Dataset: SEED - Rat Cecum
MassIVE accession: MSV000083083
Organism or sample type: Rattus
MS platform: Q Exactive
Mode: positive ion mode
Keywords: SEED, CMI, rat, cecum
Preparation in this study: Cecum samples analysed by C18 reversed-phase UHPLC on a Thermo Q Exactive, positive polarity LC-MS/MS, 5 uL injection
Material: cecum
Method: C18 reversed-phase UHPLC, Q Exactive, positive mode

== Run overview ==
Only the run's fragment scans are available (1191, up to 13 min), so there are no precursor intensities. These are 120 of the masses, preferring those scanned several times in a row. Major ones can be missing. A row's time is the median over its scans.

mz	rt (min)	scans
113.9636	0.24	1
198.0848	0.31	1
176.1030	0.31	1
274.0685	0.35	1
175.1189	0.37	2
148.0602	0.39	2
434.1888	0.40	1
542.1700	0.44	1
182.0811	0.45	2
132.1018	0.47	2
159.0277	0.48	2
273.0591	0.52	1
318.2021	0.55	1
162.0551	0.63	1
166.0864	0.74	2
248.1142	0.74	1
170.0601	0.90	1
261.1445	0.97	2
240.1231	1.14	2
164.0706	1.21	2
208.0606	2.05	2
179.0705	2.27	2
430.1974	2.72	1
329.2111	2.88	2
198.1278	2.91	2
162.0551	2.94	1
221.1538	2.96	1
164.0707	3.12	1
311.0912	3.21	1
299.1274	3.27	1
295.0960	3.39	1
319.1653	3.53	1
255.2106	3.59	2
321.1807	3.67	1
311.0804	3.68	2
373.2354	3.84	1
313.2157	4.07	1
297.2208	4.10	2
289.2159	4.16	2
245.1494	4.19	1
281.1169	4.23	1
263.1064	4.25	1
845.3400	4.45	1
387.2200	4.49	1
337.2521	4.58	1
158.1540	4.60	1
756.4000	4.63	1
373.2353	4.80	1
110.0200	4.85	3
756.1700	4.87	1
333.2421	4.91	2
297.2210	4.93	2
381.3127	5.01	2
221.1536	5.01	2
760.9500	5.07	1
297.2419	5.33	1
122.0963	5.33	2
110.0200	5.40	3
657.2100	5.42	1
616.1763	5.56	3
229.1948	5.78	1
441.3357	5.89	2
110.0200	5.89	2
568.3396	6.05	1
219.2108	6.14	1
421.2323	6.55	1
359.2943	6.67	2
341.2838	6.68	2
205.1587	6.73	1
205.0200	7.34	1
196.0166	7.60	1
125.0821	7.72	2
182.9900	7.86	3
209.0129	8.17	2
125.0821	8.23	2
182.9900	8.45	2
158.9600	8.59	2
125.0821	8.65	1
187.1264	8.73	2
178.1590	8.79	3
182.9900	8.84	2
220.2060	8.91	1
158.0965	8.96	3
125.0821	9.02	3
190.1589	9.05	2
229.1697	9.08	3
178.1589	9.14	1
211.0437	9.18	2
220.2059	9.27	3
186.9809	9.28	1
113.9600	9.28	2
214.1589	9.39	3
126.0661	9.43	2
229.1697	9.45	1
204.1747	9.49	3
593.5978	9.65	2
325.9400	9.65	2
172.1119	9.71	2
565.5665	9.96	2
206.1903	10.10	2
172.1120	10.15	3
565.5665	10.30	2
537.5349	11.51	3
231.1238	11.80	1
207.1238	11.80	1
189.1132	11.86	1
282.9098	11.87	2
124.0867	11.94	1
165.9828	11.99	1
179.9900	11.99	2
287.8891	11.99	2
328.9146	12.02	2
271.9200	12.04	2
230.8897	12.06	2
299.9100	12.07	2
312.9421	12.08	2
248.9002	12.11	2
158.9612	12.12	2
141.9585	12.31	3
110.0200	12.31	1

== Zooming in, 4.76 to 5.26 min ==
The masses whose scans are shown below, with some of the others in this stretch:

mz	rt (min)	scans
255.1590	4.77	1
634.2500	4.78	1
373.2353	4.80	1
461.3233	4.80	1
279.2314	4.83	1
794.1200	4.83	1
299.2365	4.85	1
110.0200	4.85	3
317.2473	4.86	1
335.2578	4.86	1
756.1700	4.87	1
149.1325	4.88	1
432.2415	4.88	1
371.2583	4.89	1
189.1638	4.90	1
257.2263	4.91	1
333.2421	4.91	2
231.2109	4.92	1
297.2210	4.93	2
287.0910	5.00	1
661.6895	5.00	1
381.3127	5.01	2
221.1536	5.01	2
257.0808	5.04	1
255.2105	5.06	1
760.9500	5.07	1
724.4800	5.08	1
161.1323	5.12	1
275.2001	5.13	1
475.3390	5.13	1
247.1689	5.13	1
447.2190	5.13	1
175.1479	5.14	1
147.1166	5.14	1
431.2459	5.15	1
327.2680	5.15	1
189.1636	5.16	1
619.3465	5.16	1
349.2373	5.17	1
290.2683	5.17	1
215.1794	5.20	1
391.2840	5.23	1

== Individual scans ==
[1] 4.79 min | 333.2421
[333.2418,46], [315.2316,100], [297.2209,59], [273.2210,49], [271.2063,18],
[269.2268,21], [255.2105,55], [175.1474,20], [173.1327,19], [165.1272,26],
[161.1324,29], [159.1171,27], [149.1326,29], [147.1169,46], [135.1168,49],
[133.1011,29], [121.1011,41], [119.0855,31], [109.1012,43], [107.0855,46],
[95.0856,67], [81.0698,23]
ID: Fragment formulas: 315.2316 C21H31O2+, 297.2209 C21H29O+, 273.2210 C19H29O+, 255.2105 C19H27+, 135.1168 C10H15+, 95.0856 C7H11+. C21H33O3+; most likely C21H32O3 as [M+H]+. No structure assigned.
Chance of each structure for C21H32O3 [M+H]+:
- Alfaxalone, CC(=O)C1CCC2C3CCC4CC(O)CCC4(C)C3C(=O)CC12C, p=0.24
- CC(=O)C1CCC2C3CCC4CCC(O)CC4(C)C3C(=O)CC12C, p=0.06
- CC(=O)C1CCC2C3CCC4CCCC(O)C4(C)C3C(=O)CC12C, p=0.05
- CC(=O)C1CCC2C3CCC4CC(O)C(=O)CC4(C)C3CCC12C, p=0.05
- CC(=O)C1CCC2(C)C(CCC3C4CCC(=O)OC4(C)CCC32)C1 (in silico), p=0.03
- none of these, p=0.57

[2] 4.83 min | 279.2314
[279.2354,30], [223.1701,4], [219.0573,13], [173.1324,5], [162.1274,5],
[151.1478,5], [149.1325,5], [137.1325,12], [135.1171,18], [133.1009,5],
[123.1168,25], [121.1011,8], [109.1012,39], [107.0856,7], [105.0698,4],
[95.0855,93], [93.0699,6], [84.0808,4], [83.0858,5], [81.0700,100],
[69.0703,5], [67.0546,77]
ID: Assigned product ions: 109.1012 C8H13+, 95.0855 C7H11+, 81.0700 C6H9+, 67.0546 C5H7+. Ion formula C18H31O2+; adduct and structure open. Likely class: Fatty Acyls.

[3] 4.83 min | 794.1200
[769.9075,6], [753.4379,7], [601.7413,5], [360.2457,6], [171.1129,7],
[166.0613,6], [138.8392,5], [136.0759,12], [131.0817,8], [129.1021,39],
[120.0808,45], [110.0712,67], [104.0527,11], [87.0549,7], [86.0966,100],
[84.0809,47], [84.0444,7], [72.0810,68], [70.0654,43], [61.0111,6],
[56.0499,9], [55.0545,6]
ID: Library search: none. Formula: undetermined. Small ions: 120.0808 C8H10N+, 110.0712 C5H8N3+, 86.0966 C5H12N+, 84.0809 C5H10N+, 72.0810 C4H10N+. Often a marker: 120.0808 (phenylalanine immonium), 110.0712 (histidine immonium), 86.0966 (leucine or isoleucine immonium); isomers are possible.

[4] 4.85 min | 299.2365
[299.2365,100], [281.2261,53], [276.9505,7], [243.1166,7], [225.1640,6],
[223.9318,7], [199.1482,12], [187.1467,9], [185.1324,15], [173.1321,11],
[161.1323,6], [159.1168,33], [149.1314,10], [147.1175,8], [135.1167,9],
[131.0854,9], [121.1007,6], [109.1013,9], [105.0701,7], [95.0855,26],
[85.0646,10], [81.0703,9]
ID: Assigned product ions: 281.2261 C21H29+, 159.1168 C12H15+, 95.0855 C7H11+. Ion formula C21H31O+; adduct and structure open. Likely class: Steroids and steroid derivatives.

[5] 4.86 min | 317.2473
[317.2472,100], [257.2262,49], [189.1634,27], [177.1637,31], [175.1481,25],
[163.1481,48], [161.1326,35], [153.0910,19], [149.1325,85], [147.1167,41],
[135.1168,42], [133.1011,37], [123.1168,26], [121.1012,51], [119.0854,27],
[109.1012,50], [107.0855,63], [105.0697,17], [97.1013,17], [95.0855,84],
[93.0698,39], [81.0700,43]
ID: Ion formula C21H33O2+; adduct and structure open.

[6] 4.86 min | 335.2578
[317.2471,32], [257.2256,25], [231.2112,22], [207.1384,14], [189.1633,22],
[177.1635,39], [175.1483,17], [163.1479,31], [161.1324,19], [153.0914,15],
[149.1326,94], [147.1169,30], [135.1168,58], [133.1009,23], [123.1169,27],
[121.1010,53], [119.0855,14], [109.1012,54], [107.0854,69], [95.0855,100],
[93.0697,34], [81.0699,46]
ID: Ion formula C21H35O3+; adduct and structure open.

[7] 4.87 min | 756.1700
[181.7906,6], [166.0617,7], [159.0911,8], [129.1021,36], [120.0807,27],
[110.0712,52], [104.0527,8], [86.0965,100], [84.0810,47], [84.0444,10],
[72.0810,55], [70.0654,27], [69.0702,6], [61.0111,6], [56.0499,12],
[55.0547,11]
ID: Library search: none. Formula: undetermined. Small ions: 129.1021 C6H13N2O+, 110.0712 C5H8N3+, 86.0965 C5H12N+, 84.0810 C5H10N+, 72.0810 C4H10N+. Often a marker: 110.0712 (histidine immonium), 86.0965 (leucine or isoleucine immonium), 84.0810 (lysine or pipecolate immonium); isomers are possible.

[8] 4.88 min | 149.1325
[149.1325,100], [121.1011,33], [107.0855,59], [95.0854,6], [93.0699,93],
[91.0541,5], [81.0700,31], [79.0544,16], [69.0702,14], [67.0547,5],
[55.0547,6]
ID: Peaks explained: 121.1011 C9H13+, 107.0855 C8H11+, 93.0699 C7H9+, 81.0700 C6H9+, 79.0544 C6H7+, 69.0702 C5H9+. Ion formula C11H17+; adduct and structure open.

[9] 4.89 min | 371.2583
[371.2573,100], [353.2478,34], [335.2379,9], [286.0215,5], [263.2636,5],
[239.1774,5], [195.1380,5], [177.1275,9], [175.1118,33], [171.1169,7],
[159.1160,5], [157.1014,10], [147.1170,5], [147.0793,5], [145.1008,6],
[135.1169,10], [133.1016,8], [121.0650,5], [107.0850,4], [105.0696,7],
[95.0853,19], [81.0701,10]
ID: Fragments: 353.2478 C24H33O2+, 175.1118 C12H15O+, 95.0853 C7H11+, 81.0701 C6H9+. Ion formula C24H35O3+; adduct and structure open. Likely class: Steroids and steroid derivatives.

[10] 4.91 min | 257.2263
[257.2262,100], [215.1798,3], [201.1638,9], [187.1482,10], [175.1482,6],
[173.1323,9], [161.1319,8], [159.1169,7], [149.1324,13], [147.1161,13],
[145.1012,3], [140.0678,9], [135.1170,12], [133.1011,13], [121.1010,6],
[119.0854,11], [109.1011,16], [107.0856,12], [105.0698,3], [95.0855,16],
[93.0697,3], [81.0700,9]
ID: Fragment formulas: 147.1161 C11H15+, 133.1011 C10H13+, 109.1011 C8H13+, 95.0855 C7H11+. Ion formula C19H29+; adduct and structure open.

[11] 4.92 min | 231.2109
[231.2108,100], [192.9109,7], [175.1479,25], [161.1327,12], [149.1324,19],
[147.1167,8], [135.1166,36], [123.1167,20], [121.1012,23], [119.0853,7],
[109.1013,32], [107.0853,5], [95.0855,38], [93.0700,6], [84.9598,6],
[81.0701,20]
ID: Assigned product ions: 175.1479 C13H19+, 135.1166 C10H15+, 121.1012 C9H13+, 109.1013 C8H13+, 95.0855 C7H11+, 81.0701 C6H9+. Ion formula C17H27+; adduct and structure open.

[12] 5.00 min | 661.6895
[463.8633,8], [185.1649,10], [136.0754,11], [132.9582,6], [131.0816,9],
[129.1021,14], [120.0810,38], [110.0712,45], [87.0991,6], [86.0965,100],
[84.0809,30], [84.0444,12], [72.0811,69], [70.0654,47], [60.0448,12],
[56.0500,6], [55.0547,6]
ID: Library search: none. Formula: undetermined. Small ions: 120.0810 C8H10N+, 110.0712 C5H8N3+, 86.0965 C5H12N+, 72.0811 C4H10N+, 70.0654 C4H8N+. Often a marker: 120.0810 (phenylalanine immonium), 110.0712 (histidine immonium), 86.0965 (leucine or isoleucine immonium); isomers are possible.

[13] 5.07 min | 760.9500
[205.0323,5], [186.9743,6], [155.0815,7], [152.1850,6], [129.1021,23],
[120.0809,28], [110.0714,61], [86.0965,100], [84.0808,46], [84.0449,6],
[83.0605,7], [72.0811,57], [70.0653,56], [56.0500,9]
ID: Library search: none. Formula: undetermined. Small ions: 110.0714 C5H8N3+, 86.0965 C5H12N+, 84.0808 C5H10N+, 72.0811 C4H10N+, 70.0653 C4H8N+. Often a marker: 110.0714 (histidine immonium), 86.0965 (leucine or isoleucine immonium), 84.0808 (lysine or pipecolate immonium); isomers are possible.

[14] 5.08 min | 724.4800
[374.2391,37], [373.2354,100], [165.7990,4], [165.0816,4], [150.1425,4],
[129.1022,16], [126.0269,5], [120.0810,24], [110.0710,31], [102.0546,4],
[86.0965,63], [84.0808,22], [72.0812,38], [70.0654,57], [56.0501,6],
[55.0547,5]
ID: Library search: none. Formula: undetermined. Small ions: 120.0810 C8H10N+, 110.0710 C5H8N3+, 86.0965 C5H12N+, 72.0812 C4H10N+, 70.0654 C4H8N+. Often a marker: 120.0810 (phenylalanine immonium), 110.0710 (histidine immonium), 86.0965 (leucine or isoleucine immonium); isomers are possible.

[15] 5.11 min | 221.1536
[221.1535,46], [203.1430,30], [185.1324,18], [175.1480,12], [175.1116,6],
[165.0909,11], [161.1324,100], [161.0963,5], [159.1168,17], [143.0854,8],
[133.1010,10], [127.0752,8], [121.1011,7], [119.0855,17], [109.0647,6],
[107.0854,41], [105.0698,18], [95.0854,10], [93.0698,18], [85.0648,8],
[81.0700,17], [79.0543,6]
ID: Assigned product ions: 203.1430 C14H19O+, 185.1324 C14H17+, 161.1324 C12H17+, 107.0854 C8H11+, 105.0698 C8H9+, 93.0698 C7H9+. Ion formula C14H21O2+; adduct and structure open.

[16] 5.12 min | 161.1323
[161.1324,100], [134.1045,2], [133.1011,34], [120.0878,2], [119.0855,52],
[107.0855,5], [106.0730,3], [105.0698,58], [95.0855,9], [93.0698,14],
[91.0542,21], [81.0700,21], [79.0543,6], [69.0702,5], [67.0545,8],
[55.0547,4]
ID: Peaks explained: 133.1011 C10H13+, 119.0855 C9H11+, 105.0698 C8H9+, 91.0542 C7H7+. Ion formula C12H17+; adduct and structure open.

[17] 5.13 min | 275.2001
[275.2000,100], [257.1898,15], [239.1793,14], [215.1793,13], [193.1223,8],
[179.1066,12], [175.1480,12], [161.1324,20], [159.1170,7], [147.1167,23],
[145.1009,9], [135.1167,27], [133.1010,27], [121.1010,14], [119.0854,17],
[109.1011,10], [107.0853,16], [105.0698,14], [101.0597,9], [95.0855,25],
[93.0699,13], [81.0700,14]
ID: Fragment formulas: 135.1167 C10H15+, 133.1010 C10H13+. Ion formula C18H27O2+; adduct and structure open.

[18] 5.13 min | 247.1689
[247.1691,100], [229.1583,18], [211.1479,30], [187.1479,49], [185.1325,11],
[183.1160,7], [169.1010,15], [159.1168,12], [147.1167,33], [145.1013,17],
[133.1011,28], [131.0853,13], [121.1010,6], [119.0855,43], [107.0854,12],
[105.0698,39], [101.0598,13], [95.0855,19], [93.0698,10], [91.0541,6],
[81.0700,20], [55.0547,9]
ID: Assigned product ions: 187.1479 C14H19+, 147.1167 C11H15+, 119.0855 C9H11+, 105.0698 C8H9+. Ion formula C16H23O2+; adduct and structure open.

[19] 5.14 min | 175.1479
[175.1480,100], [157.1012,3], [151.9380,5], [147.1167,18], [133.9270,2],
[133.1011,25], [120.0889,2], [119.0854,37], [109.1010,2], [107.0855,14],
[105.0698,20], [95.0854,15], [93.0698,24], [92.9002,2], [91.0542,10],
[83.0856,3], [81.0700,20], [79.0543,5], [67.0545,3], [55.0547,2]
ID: Assigned ions: 133.1011 C10H13+, 119.0854 C9H11+, 105.0698 C8H9+, 93.0698 C7H9+. Ion formula C13H19+; adduct and structure open.

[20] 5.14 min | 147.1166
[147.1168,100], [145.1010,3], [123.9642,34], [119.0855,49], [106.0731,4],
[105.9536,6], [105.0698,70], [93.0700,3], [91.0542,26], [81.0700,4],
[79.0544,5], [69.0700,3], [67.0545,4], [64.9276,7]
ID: Fragment formulas: 119.0855 C9H11+, 105.0698 C8H9+, 91.0542 C7H7+. Ion formula C11H15+; adduct and structure open.

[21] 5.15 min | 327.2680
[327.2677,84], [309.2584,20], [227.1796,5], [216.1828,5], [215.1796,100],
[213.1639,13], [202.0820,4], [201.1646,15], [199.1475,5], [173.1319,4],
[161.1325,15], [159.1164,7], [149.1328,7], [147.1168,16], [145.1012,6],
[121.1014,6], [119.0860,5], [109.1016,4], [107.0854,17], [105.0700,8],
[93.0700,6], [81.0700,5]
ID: Fragment formulas: 309.2584 C23H33+, 215.1796 C16H23+, 201.1646 C15H21+, 161.1325 C12H17+, 147.1168 C11H15+, 107.0854 C8H11+. Ion formula C23H35O+; adduct and structure open. Likely class: Steroids and steroid derivatives.

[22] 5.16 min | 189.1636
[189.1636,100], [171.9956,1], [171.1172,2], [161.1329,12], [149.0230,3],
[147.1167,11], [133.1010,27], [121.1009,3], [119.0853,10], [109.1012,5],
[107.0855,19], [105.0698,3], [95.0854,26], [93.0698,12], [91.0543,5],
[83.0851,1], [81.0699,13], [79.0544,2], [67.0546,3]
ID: Fragment formulas: 133.1010 C10H13+, 107.0855 C8H11+, 95.0854 C7H11+. Ion formula C14H21+; adduct and structure open.

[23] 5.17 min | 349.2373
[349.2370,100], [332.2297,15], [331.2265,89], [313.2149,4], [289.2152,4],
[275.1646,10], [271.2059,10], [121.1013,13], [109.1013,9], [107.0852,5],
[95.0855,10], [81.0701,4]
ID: Fragments: 331.2265 C21H31O3+, 275.1646 C17H23O3+, 271.2059 C19H27O+, 121.1013 C9H13+, 109.1013 C8H13+, 95.0855 C7H11+. C21H33O4+; most likely C21H32O4 as [M+H]+. No structure assigned. Likely class: Prenol lipids.
Chance of each structure for C21H32O4 [M+H]+:
- Alfadolone, CC12CC(=O)C3C(CCC4CC(O)CCC43C)C1CCC2C(=O)CO, p=0.40
- CC(=O)C1(O)CCC2C3CCC4CC(O)CCC4(C)C3C(=O)CC21C, p=0.06
- none of these, p=0.54

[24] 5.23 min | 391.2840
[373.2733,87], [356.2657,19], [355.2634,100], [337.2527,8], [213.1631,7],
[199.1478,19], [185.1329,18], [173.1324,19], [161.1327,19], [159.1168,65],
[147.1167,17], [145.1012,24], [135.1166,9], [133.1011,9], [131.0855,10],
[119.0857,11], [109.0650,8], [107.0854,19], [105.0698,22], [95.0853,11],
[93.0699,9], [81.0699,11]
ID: Ion formula C24H39O4+; adduct and structure open. Likely class: Steroids and steroid derivatives.

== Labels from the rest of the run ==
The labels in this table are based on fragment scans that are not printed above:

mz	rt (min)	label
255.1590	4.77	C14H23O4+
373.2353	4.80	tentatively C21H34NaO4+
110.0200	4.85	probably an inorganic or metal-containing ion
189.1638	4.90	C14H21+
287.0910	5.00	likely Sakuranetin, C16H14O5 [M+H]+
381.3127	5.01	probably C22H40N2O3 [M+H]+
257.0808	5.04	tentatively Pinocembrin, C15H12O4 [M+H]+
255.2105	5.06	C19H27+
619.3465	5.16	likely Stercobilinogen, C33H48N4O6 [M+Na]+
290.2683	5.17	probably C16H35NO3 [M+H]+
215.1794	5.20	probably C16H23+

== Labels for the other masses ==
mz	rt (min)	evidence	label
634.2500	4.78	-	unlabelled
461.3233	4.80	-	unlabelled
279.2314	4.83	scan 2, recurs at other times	C18H31O2+ (perhaps background, or a peak's tail)
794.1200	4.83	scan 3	unlabelled
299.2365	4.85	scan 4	C21H31O+
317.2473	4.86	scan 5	C21H33O2+
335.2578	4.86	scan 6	C21H35O3+
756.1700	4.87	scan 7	unlabelled
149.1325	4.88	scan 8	C11H17+
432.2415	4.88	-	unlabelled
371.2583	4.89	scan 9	C24H35O3+
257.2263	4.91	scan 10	C19H29+
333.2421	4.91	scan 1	probably C21H32O3 [M+H]+
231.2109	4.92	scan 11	C17H27+
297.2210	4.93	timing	probably [M+H-2H2O]+ of the molecule that gives 333.2421 (C21H32O3)
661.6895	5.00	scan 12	unlabelled
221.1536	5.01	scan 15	C14H21O2+
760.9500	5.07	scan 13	unlabelled
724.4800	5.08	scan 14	unlabelled
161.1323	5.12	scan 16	C12H17+
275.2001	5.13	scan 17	C18H27O2+
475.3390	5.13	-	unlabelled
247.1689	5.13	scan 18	C16H23O2+
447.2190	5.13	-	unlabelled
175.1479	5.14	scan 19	C13H19+
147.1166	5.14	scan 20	C11H15+
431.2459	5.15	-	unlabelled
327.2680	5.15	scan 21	C23H35O+
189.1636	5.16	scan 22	C14H21+
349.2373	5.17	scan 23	probably C21H32O4 [M+H]+
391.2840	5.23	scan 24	C24H39O4+

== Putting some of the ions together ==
- At 4.91 min, 2 masses probably come from one molecule, C21H32O3: 333.2421 [M+H]+ and 297.2210 [M+H-2H2O]+.